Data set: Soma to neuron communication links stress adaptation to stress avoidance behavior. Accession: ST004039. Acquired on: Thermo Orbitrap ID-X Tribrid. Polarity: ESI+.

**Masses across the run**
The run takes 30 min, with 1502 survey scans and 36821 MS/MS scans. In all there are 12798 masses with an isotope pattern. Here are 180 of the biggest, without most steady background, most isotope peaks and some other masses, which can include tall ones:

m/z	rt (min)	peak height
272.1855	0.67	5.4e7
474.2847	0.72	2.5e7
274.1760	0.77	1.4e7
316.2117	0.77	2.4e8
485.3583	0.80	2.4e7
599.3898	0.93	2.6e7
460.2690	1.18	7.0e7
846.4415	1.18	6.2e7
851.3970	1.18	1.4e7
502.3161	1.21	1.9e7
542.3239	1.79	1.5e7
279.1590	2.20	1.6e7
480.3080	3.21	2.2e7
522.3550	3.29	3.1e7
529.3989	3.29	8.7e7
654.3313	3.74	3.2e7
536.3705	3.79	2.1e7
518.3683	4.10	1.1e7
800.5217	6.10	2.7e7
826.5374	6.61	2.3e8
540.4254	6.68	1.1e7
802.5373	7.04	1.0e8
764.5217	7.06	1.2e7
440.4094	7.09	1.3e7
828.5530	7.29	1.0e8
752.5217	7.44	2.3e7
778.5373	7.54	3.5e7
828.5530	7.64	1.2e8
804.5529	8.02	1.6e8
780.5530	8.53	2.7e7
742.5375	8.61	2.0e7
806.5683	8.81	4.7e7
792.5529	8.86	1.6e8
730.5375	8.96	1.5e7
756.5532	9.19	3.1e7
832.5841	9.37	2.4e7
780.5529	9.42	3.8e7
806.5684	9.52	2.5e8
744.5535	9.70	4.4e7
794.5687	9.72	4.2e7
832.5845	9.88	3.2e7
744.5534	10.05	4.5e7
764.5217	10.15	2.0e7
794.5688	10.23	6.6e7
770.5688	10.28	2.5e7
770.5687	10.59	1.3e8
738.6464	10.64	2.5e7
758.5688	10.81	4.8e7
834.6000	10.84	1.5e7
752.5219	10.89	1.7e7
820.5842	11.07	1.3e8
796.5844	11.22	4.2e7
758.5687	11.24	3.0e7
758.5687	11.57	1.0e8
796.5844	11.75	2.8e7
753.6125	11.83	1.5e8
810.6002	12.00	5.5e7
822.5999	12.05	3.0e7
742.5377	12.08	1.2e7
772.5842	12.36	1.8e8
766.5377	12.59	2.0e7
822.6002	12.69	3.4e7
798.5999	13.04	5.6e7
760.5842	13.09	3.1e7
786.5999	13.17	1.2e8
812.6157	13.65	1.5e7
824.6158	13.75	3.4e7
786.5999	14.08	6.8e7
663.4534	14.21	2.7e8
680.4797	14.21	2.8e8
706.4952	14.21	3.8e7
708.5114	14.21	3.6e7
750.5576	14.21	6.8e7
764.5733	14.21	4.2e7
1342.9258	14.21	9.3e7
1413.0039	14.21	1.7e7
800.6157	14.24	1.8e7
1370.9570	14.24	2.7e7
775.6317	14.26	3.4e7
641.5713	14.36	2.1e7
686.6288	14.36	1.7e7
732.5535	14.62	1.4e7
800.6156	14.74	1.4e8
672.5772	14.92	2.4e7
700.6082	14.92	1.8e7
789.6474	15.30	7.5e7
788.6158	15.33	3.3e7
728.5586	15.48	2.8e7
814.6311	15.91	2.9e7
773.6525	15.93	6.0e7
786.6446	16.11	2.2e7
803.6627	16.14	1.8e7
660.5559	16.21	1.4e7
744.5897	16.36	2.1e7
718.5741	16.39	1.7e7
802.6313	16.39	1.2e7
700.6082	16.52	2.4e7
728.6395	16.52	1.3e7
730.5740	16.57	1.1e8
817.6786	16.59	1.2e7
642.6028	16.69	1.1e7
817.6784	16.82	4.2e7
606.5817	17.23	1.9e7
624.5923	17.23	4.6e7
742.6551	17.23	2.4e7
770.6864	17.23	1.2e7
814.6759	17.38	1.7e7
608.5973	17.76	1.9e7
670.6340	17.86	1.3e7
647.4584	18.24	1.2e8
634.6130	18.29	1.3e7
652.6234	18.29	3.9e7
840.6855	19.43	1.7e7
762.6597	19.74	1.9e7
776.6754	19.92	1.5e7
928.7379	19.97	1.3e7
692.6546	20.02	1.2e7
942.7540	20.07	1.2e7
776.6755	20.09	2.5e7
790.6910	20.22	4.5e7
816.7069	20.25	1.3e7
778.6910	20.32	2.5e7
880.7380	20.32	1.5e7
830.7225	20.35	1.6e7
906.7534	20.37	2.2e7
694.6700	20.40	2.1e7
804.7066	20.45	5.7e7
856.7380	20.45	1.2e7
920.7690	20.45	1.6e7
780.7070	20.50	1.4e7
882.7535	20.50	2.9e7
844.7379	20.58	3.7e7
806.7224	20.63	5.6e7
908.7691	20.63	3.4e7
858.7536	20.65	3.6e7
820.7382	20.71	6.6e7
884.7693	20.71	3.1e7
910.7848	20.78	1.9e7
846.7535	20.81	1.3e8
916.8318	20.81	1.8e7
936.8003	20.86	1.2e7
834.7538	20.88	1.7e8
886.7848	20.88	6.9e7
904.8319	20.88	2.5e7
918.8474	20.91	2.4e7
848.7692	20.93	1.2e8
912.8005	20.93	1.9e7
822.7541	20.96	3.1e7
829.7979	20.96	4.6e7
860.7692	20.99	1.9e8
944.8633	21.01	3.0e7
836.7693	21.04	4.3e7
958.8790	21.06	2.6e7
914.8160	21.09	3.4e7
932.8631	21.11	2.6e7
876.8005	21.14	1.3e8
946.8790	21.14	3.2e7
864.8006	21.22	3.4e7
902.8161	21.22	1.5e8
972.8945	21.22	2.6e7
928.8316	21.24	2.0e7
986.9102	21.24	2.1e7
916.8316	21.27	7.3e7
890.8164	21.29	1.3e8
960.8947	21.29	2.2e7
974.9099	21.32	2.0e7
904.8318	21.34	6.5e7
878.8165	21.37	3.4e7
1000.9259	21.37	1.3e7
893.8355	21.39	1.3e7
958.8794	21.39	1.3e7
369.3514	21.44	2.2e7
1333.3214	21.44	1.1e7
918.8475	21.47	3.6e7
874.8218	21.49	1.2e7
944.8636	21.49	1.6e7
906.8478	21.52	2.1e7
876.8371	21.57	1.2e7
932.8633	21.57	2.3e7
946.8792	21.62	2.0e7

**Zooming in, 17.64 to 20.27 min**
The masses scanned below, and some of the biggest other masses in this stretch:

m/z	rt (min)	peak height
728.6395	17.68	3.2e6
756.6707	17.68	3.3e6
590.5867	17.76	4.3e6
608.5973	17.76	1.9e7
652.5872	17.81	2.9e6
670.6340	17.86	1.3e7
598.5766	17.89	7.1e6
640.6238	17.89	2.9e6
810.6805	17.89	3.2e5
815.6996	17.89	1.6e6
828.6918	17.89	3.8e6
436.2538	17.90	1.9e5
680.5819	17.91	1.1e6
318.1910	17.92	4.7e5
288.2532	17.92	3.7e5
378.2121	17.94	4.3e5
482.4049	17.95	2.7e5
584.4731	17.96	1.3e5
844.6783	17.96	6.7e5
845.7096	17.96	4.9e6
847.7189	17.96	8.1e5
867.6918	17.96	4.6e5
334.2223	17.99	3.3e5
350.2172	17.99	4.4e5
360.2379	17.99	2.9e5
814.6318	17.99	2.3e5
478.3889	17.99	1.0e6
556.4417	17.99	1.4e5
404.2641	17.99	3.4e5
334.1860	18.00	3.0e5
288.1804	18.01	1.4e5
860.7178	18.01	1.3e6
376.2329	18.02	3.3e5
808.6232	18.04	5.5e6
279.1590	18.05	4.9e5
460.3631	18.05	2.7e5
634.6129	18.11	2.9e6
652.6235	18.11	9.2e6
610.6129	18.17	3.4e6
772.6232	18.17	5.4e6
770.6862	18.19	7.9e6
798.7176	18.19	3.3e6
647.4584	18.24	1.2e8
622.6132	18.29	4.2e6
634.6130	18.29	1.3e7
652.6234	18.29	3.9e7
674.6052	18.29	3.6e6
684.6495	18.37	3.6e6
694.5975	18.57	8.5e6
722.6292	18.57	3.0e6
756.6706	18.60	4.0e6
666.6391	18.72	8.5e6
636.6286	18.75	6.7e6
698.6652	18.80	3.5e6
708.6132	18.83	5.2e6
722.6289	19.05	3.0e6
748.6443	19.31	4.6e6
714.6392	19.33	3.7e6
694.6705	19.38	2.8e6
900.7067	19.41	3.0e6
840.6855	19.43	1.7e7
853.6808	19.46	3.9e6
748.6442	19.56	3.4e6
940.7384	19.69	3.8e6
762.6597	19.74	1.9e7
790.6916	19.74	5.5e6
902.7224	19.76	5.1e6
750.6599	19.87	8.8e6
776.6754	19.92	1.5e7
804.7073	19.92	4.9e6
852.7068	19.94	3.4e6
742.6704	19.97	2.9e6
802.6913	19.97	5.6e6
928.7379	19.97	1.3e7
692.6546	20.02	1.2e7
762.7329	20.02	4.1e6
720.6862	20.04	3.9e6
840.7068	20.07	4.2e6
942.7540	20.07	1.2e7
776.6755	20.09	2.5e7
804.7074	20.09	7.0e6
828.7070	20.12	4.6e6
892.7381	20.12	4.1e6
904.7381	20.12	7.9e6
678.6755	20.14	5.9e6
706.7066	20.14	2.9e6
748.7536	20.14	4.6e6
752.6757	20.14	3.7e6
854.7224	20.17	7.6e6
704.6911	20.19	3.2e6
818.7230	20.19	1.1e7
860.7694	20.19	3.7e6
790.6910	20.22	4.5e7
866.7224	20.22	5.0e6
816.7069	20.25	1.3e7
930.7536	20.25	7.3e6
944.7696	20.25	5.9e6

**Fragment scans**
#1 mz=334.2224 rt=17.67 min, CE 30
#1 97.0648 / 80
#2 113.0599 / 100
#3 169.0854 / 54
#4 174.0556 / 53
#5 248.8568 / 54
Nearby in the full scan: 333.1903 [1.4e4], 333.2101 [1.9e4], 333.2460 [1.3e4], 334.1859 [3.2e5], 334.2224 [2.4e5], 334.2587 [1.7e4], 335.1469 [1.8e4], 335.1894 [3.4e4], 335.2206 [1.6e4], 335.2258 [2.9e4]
Best ion formula, uncertain: C16H32NO6+. The spectrum may be mixed.
Assigned peaks: 97.0648 = C6H9O+ | 113.0599 = C6H9O2+ | 169.0854 = C9H13O3+

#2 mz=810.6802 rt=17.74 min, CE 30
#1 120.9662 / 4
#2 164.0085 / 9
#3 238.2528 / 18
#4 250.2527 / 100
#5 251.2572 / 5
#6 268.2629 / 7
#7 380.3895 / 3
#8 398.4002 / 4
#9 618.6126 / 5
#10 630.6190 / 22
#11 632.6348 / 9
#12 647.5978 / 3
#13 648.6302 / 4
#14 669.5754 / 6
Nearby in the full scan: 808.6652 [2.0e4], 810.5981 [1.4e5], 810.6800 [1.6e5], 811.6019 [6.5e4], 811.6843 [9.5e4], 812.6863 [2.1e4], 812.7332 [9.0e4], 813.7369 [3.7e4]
A weak lead: HexCer 42:2;O2, C48H91NO8, [M+H]+.
Assigned peaks: 238.2528 = C16H32N+ | 250.2527 = C17H32N+ | 268.2629 = C17H34NO+ | 630.6190 = C42H80NO2+

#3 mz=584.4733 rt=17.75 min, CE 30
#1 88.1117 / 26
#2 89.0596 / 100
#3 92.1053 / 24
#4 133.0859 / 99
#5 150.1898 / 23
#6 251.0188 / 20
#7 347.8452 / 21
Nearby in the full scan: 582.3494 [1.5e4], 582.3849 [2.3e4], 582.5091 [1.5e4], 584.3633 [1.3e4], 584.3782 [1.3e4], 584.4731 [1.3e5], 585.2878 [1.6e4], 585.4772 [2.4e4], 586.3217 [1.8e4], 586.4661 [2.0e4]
Best ion formula, uncertain: C30H66NO9+. Class: Organooxygen compounds.
Assigned peaks: 89.0596 = C4H9O2+ | 133.0859 = C6H13O3+

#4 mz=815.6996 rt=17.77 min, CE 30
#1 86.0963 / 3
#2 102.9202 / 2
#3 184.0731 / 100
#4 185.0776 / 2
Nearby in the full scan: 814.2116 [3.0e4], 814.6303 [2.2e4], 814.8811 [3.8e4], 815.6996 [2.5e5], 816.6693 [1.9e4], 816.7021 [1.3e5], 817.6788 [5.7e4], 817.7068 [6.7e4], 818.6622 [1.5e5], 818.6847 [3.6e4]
SM 42:1;O2, C47H95N2O6P, [M+H]+; sphingomyelin by its class-specific fragments.
Assigned peaks: 184.0731 = C5H15NO4P+

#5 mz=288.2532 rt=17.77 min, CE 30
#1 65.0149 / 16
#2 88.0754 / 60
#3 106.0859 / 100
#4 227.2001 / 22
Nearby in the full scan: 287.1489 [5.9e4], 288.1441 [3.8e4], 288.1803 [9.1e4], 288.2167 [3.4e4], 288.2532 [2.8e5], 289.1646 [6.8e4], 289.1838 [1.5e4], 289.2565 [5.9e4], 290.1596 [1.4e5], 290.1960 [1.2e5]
Lauryl diethanolamide, CCCCCCCCCCCC(=O)N(CCO)CCO or a close isomer (C16H33NO3, [M+H]+). Class: Fatty Acyls.
Candidates for C16H33NO3 [M+H]+, with the chance of each: Lauryl diethanolamide, CCCCCCCCCCCC(=O)N(CCO)CCO (0.16) | not listed (0.84)
Assigned peaks: 88.0754 = C4H10NO+ | 106.0859 = C4H12NO2+ | 227.2001 = C14H27O2+ loss of C2H7NO

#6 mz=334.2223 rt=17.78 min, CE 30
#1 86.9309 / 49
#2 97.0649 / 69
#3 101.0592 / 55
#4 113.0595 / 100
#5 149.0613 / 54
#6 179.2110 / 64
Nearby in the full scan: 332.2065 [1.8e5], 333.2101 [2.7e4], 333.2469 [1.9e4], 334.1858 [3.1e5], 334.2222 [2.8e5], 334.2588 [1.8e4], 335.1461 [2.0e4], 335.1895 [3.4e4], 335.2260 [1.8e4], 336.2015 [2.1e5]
The ion is C16H32NO6+. A better scan would help confirm this. The spectrum may be mixed.
Assigned peaks: 97.0649 = C6H9O+ | 101.0592 = C5H9O2+ | 113.0595 = C6H9O2+

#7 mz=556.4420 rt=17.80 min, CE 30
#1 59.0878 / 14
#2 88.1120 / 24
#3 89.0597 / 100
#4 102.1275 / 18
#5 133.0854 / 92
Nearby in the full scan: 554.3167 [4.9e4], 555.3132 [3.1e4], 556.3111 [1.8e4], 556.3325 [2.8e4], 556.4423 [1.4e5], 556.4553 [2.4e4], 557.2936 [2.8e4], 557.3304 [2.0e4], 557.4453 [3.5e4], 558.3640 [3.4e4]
The ion is C28H62NO9+.
Assigned peaks: 89.0597 = C4H9O2+ | 133.0854 = C6H13O3+

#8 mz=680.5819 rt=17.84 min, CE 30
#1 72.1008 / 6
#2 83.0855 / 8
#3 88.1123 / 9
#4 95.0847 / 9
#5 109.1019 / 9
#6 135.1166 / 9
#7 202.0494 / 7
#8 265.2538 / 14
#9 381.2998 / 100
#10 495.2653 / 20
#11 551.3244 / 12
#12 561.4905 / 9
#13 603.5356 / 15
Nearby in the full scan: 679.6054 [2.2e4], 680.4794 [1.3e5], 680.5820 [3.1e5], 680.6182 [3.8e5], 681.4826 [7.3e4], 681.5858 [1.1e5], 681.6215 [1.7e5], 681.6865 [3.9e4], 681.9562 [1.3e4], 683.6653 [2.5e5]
C41H78NO6+; most likely C41H74O6 as [M+NH4]+. No structure assigned. Class: Glycerolipids.
Assigned peaks: 83.0855 = C6H11+ | 95.0847 = C7H11+ | 109.1019 = C8H13+ | 135.1166 = C10H15+ | 381.2998 = C23H41O4+

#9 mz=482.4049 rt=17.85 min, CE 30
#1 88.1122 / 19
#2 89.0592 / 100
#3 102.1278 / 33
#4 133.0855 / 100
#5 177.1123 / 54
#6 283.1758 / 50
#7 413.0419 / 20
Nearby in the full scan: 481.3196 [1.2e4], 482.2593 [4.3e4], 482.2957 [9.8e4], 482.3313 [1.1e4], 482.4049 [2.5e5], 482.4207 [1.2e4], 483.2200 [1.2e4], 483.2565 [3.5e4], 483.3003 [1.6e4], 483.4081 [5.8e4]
The ion is C25H56NO7+. Class: Organooxygen compounds.

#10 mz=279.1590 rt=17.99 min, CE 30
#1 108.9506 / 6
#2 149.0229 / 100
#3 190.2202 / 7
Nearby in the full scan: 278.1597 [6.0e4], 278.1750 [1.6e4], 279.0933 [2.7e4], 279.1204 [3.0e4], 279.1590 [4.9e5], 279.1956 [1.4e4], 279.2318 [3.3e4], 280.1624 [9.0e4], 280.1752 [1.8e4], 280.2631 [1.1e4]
Best ion formula, uncertain: C16H23O4+. Class: Benzene and substituted derivatives.
Candidates for C16H22O4 [M+H]+, with the chance of each: Diisobutyl phthalate, CC(C)COC(=O)c1ccccc1C(=O)OCC(C)C (0.26) | Dibutyl phthalate, CCCCOC(=O)c1ccccc1C(=O)OCCCC (0.05) | Octyl hydrogen phthalate, CCCCCCCCOC(=O)c1ccccc1C(=O)O (0.05) | not listed (0.64)
Assigned peaks: 149.0229 = C8H5O3+

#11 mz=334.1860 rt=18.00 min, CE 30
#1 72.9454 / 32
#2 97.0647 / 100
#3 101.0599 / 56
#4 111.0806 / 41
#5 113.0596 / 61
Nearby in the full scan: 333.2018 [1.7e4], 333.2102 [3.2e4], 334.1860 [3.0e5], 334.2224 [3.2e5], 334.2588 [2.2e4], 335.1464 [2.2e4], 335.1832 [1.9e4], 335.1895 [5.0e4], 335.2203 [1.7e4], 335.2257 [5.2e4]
The ion is C15H28NO7+. A better scan would help confirm this. The spectrum may be mixed.
Assigned peaks: 97.0647 = C6H9O+ | 101.0599 = C5H9O2+ | 111.0806 = C7H11O+ | 113.0596 = C6H9O2+

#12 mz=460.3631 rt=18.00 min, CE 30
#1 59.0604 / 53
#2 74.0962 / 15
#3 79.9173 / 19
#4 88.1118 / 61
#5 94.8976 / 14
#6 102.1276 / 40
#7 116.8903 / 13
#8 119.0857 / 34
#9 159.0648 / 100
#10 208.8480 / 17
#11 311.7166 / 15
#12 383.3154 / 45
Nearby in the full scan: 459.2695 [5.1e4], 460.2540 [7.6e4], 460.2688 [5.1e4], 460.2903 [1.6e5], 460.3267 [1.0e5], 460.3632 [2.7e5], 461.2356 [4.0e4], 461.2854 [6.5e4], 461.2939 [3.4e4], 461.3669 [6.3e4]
Best ion formula, uncertain: C25H50NO6+. The spectrum may be mixed.
Assigned peaks: 119.0857 = C9H11+ | 159.0648 = C7H11O4+ | 383.3154 = C23H43O4+ loss of C2H7NO2

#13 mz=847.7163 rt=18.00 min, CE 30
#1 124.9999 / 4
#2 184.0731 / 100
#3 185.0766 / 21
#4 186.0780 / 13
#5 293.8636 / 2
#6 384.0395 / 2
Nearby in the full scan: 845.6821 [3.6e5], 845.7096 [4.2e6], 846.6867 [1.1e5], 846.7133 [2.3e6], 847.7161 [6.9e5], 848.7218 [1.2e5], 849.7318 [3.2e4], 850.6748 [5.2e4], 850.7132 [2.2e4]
Best ion formula, uncertain: C48H98N2O7P+. The selected precursor is its M+2 isotope peak.

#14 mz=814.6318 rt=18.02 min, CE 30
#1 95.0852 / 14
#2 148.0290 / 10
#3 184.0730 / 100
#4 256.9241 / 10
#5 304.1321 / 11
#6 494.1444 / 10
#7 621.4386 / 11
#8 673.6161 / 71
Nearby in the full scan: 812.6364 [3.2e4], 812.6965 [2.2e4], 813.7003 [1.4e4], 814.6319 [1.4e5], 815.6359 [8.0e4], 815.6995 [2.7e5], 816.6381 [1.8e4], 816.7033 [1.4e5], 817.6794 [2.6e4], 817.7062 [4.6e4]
Best ion formula, uncertain: C46H89NO8P+. Class: Glycerophospholipids. A better scan would help confirm this.
Assigned peaks: 95.0852 = C7H11+ | 184.0730 = C5H15NO4P+

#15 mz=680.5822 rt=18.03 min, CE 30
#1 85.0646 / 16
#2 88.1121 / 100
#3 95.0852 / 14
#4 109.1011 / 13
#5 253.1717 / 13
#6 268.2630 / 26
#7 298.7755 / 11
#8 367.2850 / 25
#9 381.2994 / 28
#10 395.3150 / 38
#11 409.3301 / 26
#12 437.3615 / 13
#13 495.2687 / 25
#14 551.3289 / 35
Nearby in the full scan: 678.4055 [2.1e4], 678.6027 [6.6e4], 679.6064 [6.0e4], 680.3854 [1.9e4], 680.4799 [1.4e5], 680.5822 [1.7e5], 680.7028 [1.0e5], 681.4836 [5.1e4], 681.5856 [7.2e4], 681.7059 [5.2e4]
Best ion formula, uncertain: C41H78NO6+. Class: Glycerolipids. The spectrum may be mixed.
Assigned peaks: 85.0646 = C5H9O+ | 95.0852 = C7H11+ | 109.1011 = C8H13+ | 268.2630 = C17H34NO+ | 381.2994 = C23H41O4+ | 395.3150 = C24H43O4+ | 409.3301 = C25H45O4+ | 437.3615 = C27H49O4+

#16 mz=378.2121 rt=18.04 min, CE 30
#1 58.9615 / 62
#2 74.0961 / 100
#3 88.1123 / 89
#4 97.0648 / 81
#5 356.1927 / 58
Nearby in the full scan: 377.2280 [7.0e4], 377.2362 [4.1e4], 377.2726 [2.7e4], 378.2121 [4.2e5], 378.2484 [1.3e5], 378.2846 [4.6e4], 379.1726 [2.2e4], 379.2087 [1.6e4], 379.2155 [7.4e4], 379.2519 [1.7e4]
The ion is C17H32NO8+. A better scan would help confirm this.
Assigned peaks: 97.0648 = C6H9O+

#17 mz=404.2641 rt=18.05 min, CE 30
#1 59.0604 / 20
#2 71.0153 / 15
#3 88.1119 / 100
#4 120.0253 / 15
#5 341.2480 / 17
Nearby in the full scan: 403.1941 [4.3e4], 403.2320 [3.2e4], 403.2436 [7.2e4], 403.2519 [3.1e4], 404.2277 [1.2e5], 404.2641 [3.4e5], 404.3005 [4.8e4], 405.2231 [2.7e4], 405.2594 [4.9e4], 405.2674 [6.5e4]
Best ion formula, uncertain: C20H38NO7+. A better scan would help confirm this.
Assigned peaks: 88.1119 = C5H14N+

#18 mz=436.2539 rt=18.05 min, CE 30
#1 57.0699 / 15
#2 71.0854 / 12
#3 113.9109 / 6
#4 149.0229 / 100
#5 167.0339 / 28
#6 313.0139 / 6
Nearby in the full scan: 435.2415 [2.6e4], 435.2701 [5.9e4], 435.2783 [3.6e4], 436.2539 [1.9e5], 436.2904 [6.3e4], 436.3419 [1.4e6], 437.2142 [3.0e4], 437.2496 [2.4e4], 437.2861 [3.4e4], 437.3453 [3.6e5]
By mass alone: 71.0854 C5H11+, 57.0699 C4H9+. Formula: undetermined. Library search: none. The spectrum may be mixed.

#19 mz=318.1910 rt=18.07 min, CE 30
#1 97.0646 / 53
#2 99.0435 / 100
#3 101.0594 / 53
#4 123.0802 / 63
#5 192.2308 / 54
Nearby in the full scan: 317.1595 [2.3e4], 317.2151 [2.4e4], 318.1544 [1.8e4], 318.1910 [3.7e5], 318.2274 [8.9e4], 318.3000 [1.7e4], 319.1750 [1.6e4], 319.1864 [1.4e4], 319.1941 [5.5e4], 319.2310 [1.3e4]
Best ion formula, uncertain: C15H28NO6+.
Assigned peaks: 97.0646 = C6H9O+ | 99.0435 = C5H7O2+ | 101.0594 = C5H9O2+ | 123.0802 = C8H11O+

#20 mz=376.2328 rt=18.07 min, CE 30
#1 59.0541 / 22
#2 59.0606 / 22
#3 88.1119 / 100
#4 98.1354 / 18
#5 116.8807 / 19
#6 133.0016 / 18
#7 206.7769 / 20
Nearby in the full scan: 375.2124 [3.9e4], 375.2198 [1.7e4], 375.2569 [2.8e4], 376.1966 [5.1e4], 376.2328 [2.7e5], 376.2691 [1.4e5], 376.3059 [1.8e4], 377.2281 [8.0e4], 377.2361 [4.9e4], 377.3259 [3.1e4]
Best ion formula, uncertain: C18H34NO7+. Another ion of the same compound would help confirm this.

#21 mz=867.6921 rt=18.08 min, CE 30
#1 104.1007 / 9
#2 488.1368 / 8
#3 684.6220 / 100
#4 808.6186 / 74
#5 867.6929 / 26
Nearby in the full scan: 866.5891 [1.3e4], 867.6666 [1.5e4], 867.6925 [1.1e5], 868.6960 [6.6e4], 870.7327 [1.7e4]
Best ion formula, uncertain: C48H97N2NaO7P+.

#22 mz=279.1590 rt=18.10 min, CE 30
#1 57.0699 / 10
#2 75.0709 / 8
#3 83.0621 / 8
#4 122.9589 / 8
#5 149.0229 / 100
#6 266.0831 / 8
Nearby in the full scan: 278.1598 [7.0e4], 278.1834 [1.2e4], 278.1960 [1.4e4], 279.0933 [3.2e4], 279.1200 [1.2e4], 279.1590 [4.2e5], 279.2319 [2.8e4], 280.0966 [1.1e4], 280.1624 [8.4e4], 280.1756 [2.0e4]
C16H23O4+; most likely C16H22O4 as [M+H]+. No structure assigned. Class: Benzene and substituted derivatives.
Assigned peaks: 57.0699 = C4H9+ | 149.0229 = C8H5O3+

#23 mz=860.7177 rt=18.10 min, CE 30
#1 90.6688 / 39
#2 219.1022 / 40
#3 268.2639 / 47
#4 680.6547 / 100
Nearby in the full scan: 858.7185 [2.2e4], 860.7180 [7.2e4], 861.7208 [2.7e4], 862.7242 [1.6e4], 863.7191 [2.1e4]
C49H98NO10+; most likely C49H97NO10 as [M+H]+. No structure assigned.

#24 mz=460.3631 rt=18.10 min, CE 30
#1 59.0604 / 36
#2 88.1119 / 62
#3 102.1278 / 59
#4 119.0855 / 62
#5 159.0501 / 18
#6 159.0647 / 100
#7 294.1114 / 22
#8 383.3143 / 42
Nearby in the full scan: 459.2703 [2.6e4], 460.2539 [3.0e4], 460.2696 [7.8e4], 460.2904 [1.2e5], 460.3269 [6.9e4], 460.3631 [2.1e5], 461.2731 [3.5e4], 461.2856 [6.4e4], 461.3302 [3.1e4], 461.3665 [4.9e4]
The ion is C25H50NO6+.
Assigned peaks: 119.0855 = C9H11+ | 159.0647 = C7H11O4+ | 383.3143 = C23H43O4+ loss of C2H7NO2

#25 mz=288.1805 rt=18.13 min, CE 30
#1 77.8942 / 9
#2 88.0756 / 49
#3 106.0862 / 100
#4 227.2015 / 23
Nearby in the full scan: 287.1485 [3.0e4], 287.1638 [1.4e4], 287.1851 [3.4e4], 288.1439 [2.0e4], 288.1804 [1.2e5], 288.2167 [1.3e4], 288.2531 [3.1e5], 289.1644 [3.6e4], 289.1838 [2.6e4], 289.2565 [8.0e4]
Best ion formula, uncertain: C14H26NO5+. A better scan would help confirm this. The spectrum may be mixed.
Assigned peaks: 88.0756 = C4H10NO+ | 106.0862 = C4H12NO2+

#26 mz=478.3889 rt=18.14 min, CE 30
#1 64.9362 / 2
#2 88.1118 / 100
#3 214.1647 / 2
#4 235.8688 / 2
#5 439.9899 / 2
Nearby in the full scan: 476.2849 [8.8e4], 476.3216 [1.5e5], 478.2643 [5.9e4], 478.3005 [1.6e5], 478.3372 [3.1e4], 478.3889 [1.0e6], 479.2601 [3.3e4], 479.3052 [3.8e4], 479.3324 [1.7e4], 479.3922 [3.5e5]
Best ion formula, uncertain: C29H52NO4+. Class: Steroids and steroid derivatives.
Assigned peaks: 88.1118 = C5H14N+

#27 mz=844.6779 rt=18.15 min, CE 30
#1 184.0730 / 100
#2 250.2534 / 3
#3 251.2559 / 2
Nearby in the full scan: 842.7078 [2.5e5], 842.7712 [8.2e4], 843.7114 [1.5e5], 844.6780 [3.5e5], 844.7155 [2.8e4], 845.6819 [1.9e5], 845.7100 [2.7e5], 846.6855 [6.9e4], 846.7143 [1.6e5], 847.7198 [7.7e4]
Level 3: PC 40:1 | C48H94NO8P | [M+H]+.
Assigned peaks: 184.0730 = C5H15NO4P+

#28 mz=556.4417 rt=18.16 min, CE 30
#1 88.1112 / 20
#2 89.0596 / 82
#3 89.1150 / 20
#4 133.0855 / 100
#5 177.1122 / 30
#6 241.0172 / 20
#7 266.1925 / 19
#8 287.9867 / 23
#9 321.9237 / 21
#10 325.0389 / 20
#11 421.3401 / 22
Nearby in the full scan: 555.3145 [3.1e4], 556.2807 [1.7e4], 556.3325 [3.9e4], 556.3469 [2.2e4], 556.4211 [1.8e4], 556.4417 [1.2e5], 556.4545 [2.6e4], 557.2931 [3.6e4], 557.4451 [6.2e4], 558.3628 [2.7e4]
The ion is C28H62NO9+.
Assigned peaks: 89.0596 = C4H9O2+ | 133.0855 = C6H13O3+ | 177.1122 = C8H17O4+

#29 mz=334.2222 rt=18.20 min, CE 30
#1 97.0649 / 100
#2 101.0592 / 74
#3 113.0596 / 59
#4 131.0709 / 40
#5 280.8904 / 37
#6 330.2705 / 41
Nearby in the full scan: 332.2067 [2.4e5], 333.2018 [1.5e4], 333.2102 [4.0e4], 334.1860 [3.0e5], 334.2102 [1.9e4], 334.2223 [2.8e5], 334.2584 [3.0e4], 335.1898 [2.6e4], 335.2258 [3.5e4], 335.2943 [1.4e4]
The ion is C16H32NO6+.
Assigned peaks: 97.0649 = C6H9O+ | 101.0592 = C5H9O2+ | 113.0596 = C6H9O2+ | 131.0709 = C6H11O3+

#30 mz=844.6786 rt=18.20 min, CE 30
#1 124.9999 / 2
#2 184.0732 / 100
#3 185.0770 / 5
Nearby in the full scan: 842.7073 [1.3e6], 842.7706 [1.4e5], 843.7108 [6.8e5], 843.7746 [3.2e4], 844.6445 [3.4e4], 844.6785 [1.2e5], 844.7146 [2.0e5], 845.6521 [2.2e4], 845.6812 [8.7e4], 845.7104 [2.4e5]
C48H95NO8P+; most likely C48H94NO8P as [M+H]+. No structure assigned. Class: Glycerophospholipids.
Assigned peaks: 184.0732 = C5H15NO4P+

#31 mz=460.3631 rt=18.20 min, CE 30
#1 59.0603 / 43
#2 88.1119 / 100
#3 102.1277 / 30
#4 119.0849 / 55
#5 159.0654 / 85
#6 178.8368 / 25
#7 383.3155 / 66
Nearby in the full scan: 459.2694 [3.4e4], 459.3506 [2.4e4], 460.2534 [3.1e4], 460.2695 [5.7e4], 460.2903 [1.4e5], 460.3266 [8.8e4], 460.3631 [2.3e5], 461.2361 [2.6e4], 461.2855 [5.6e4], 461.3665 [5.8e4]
The ion is C25H50NO6+.
Assigned peaks: 119.0849 = C9H11+ | 159.0654 = C7H11O4+ | 383.3155 = C23H43O4+ loss of C2H7NO2

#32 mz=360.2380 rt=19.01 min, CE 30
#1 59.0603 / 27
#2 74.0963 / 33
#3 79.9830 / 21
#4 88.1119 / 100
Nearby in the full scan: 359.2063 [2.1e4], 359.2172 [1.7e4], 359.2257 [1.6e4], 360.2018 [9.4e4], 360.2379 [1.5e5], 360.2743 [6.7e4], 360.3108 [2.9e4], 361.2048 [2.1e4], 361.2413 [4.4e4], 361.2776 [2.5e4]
Best ion formula, uncertain: C18H34NO6+. A better scan would help confirm this. The spectrum may be mixed.
Assigned peaks: 74.0963 = C4H12N+ | 88.1119 = C5H14N+

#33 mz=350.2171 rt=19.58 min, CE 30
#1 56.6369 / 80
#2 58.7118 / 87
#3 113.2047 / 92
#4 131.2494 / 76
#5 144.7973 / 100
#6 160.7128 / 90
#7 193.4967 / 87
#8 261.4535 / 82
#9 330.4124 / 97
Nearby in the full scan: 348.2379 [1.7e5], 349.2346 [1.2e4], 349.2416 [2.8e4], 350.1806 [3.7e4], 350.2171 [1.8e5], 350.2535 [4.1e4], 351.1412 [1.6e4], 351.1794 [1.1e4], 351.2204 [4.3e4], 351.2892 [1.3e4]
Best ion formula, uncertain: C16H32NO7+. Another ion of the same compound would help confirm this. Much of the strong signal is not assigned to this ion.

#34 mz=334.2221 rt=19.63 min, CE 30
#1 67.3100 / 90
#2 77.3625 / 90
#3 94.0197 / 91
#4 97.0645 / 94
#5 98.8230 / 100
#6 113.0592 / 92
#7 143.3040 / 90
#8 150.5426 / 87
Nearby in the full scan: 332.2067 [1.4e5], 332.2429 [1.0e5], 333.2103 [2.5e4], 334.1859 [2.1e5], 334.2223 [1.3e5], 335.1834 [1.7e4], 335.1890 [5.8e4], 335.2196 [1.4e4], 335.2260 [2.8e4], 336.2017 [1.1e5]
Best ion formula, uncertain: C16H32NO6+. A better scan would help confirm this. Much of the strong signal is not assigned to this ion. The spectrum may be mixed.

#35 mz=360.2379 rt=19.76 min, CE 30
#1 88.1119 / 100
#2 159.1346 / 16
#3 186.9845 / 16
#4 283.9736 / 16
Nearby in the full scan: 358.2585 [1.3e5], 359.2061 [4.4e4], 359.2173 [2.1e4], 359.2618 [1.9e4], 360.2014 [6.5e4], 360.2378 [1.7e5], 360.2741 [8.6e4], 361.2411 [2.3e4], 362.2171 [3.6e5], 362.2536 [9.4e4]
Best ion formula, uncertain: C18H34NO6+. A better scan would help confirm this.
Assigned peaks: 88.1119 = C5H14N+

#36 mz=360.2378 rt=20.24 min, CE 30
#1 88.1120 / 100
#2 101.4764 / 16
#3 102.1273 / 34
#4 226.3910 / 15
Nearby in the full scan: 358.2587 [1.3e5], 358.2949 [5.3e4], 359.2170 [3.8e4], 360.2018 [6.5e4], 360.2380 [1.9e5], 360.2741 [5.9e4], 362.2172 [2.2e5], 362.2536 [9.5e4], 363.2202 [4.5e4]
Best ion formula, uncertain: C18H34NO6+.
Assigned peaks: 88.1120 = C5H14N+ | 102.1273 = C6H16N+

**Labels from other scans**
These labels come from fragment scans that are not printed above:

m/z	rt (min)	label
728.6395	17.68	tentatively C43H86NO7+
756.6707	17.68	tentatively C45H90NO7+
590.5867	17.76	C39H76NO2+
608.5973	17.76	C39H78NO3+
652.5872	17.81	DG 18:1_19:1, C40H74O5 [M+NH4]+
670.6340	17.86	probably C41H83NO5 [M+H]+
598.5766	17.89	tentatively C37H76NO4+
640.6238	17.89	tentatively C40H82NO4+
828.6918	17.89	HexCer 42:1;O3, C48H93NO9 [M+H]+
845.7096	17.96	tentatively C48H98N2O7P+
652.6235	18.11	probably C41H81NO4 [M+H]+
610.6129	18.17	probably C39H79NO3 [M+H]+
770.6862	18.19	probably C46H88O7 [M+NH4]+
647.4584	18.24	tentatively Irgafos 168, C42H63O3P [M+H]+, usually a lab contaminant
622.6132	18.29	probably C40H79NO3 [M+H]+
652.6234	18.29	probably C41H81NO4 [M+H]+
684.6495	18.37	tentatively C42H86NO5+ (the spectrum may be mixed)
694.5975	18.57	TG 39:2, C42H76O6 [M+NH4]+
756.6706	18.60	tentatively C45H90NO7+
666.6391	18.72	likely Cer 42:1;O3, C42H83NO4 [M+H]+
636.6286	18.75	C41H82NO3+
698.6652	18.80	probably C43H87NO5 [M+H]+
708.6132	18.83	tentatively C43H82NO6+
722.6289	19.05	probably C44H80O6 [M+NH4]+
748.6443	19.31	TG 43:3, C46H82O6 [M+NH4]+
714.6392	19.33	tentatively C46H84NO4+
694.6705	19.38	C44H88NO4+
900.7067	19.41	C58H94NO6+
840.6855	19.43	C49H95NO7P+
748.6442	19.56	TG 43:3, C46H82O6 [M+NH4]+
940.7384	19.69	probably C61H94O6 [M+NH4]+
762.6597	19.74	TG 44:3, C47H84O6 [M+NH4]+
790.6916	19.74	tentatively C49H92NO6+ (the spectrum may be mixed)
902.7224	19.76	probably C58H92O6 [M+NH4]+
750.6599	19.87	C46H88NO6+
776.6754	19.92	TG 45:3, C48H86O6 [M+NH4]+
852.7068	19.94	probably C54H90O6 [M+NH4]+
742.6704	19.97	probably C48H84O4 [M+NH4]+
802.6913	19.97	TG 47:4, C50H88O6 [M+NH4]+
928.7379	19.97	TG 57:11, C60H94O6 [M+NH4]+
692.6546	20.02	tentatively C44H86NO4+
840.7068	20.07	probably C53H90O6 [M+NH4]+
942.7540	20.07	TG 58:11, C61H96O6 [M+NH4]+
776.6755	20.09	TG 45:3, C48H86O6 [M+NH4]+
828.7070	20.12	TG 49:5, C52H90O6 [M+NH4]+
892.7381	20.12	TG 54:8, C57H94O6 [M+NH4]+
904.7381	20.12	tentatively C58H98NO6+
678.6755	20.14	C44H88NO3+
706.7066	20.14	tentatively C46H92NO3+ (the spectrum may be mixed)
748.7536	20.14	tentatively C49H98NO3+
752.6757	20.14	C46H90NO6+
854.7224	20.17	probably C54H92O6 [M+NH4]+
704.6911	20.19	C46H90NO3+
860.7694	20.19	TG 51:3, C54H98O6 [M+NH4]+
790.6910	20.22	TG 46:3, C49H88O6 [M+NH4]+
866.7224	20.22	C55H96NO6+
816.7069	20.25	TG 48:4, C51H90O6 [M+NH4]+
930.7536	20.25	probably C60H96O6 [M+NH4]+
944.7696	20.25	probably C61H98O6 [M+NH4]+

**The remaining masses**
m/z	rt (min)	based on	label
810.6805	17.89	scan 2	tentatively HexCer 42:2;O2, C48H91NO8 [M+H]+
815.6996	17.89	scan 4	SM 42:1;O2, C47H95N2O6P [M+H]+
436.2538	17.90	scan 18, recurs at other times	no label (perhaps background, or a peak's tail)
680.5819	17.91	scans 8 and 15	probably C41H74O6 [M+NH4]+
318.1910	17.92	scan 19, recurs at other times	tentatively C15H28NO6+ (perhaps background, or a peak's tail)
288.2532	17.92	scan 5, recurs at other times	Lauryl diethanolamide or an isomer, C16H33NO3 [M+H]+, usually a lab contaminant (perhaps background, or a peak's tail)
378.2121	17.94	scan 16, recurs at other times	probably C17H32NO8+ (perhaps background, or a peak's tail)
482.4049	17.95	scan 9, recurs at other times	C25H56NO7+ (perhaps background, or a peak's tail)
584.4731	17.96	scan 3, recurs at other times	tentatively C30H66NO9+ (perhaps background, or a peak's tail)
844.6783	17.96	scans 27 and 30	PC 40:1, C48H94NO8P [M+H]+
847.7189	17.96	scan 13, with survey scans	probably an isotope peak of 845.7096
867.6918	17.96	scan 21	tentatively C48H97N2NaO7P+
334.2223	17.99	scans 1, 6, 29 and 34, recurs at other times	tentatively C16H32NO6+ (the spectrum may be mixed) (perhaps background, or a peak's tail)
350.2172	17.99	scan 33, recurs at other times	tentatively C16H32NO7+ (the spectrum may be mixed) (perhaps background, or a peak's tail)
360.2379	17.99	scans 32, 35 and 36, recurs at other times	tentatively C18H34NO6+ (the spectrum may be mixed) (perhaps background, or a peak's tail)
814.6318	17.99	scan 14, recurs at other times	tentatively C46H89NO8P+ (perhaps background, or a peak's tail)
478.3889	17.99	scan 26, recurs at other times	tentatively C29H52NO4+ (perhaps background, or a peak's tail)
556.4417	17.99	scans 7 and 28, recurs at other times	C28H62NO9+ (perhaps background, or a peak's tail)
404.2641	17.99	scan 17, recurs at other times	tentatively C20H38NO7+ (perhaps background, or a peak's tail)
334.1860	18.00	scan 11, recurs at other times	probably C15H28NO7+ (the spectrum may be mixed) (perhaps background, or a peak's tail)
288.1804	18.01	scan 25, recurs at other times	tentatively C14H26NO5+ (the spectrum may be mixed) (perhaps background, or a peak's tail)
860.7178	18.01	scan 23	probably C49H97NO10 [M+H]+
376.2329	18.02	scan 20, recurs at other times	tentatively C18H34NO7+ (perhaps background, or a peak's tail)
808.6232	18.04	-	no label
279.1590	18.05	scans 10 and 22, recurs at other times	probably C16H22O4 [M+H]+ (perhaps background, or a peak's tail)
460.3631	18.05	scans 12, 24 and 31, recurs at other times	tentatively C25H50NO6+ (the spectrum may be mixed) (perhaps background, or a peak's tail)
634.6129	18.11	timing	probably [M+H-H2O]+ of the molecule that gives 652.6235 (C41H81NO4)
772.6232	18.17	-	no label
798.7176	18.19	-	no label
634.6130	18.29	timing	probably [M+H-H2O]+ of the molecule that gives 652.6234 (C41H81NO4)
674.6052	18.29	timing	probably [M+Na]+ of the molecule that gives 652.6234 (C41H81NO4)
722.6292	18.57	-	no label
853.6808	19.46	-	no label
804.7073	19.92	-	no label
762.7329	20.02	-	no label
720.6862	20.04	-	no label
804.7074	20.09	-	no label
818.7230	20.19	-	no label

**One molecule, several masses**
- At 18.11 min, 2 masses probably come from one molecule, C41H81NO4: 652.6235 [M+H]+ and 634.6129 [M+H-H2O]+.
- At 18.29 min, 3 masses probably come from one molecule, C41H81NO4: 652.6234 [M+H]+, 674.6052 [M+Na]+ and 634.6130 [M+H-H2O]+.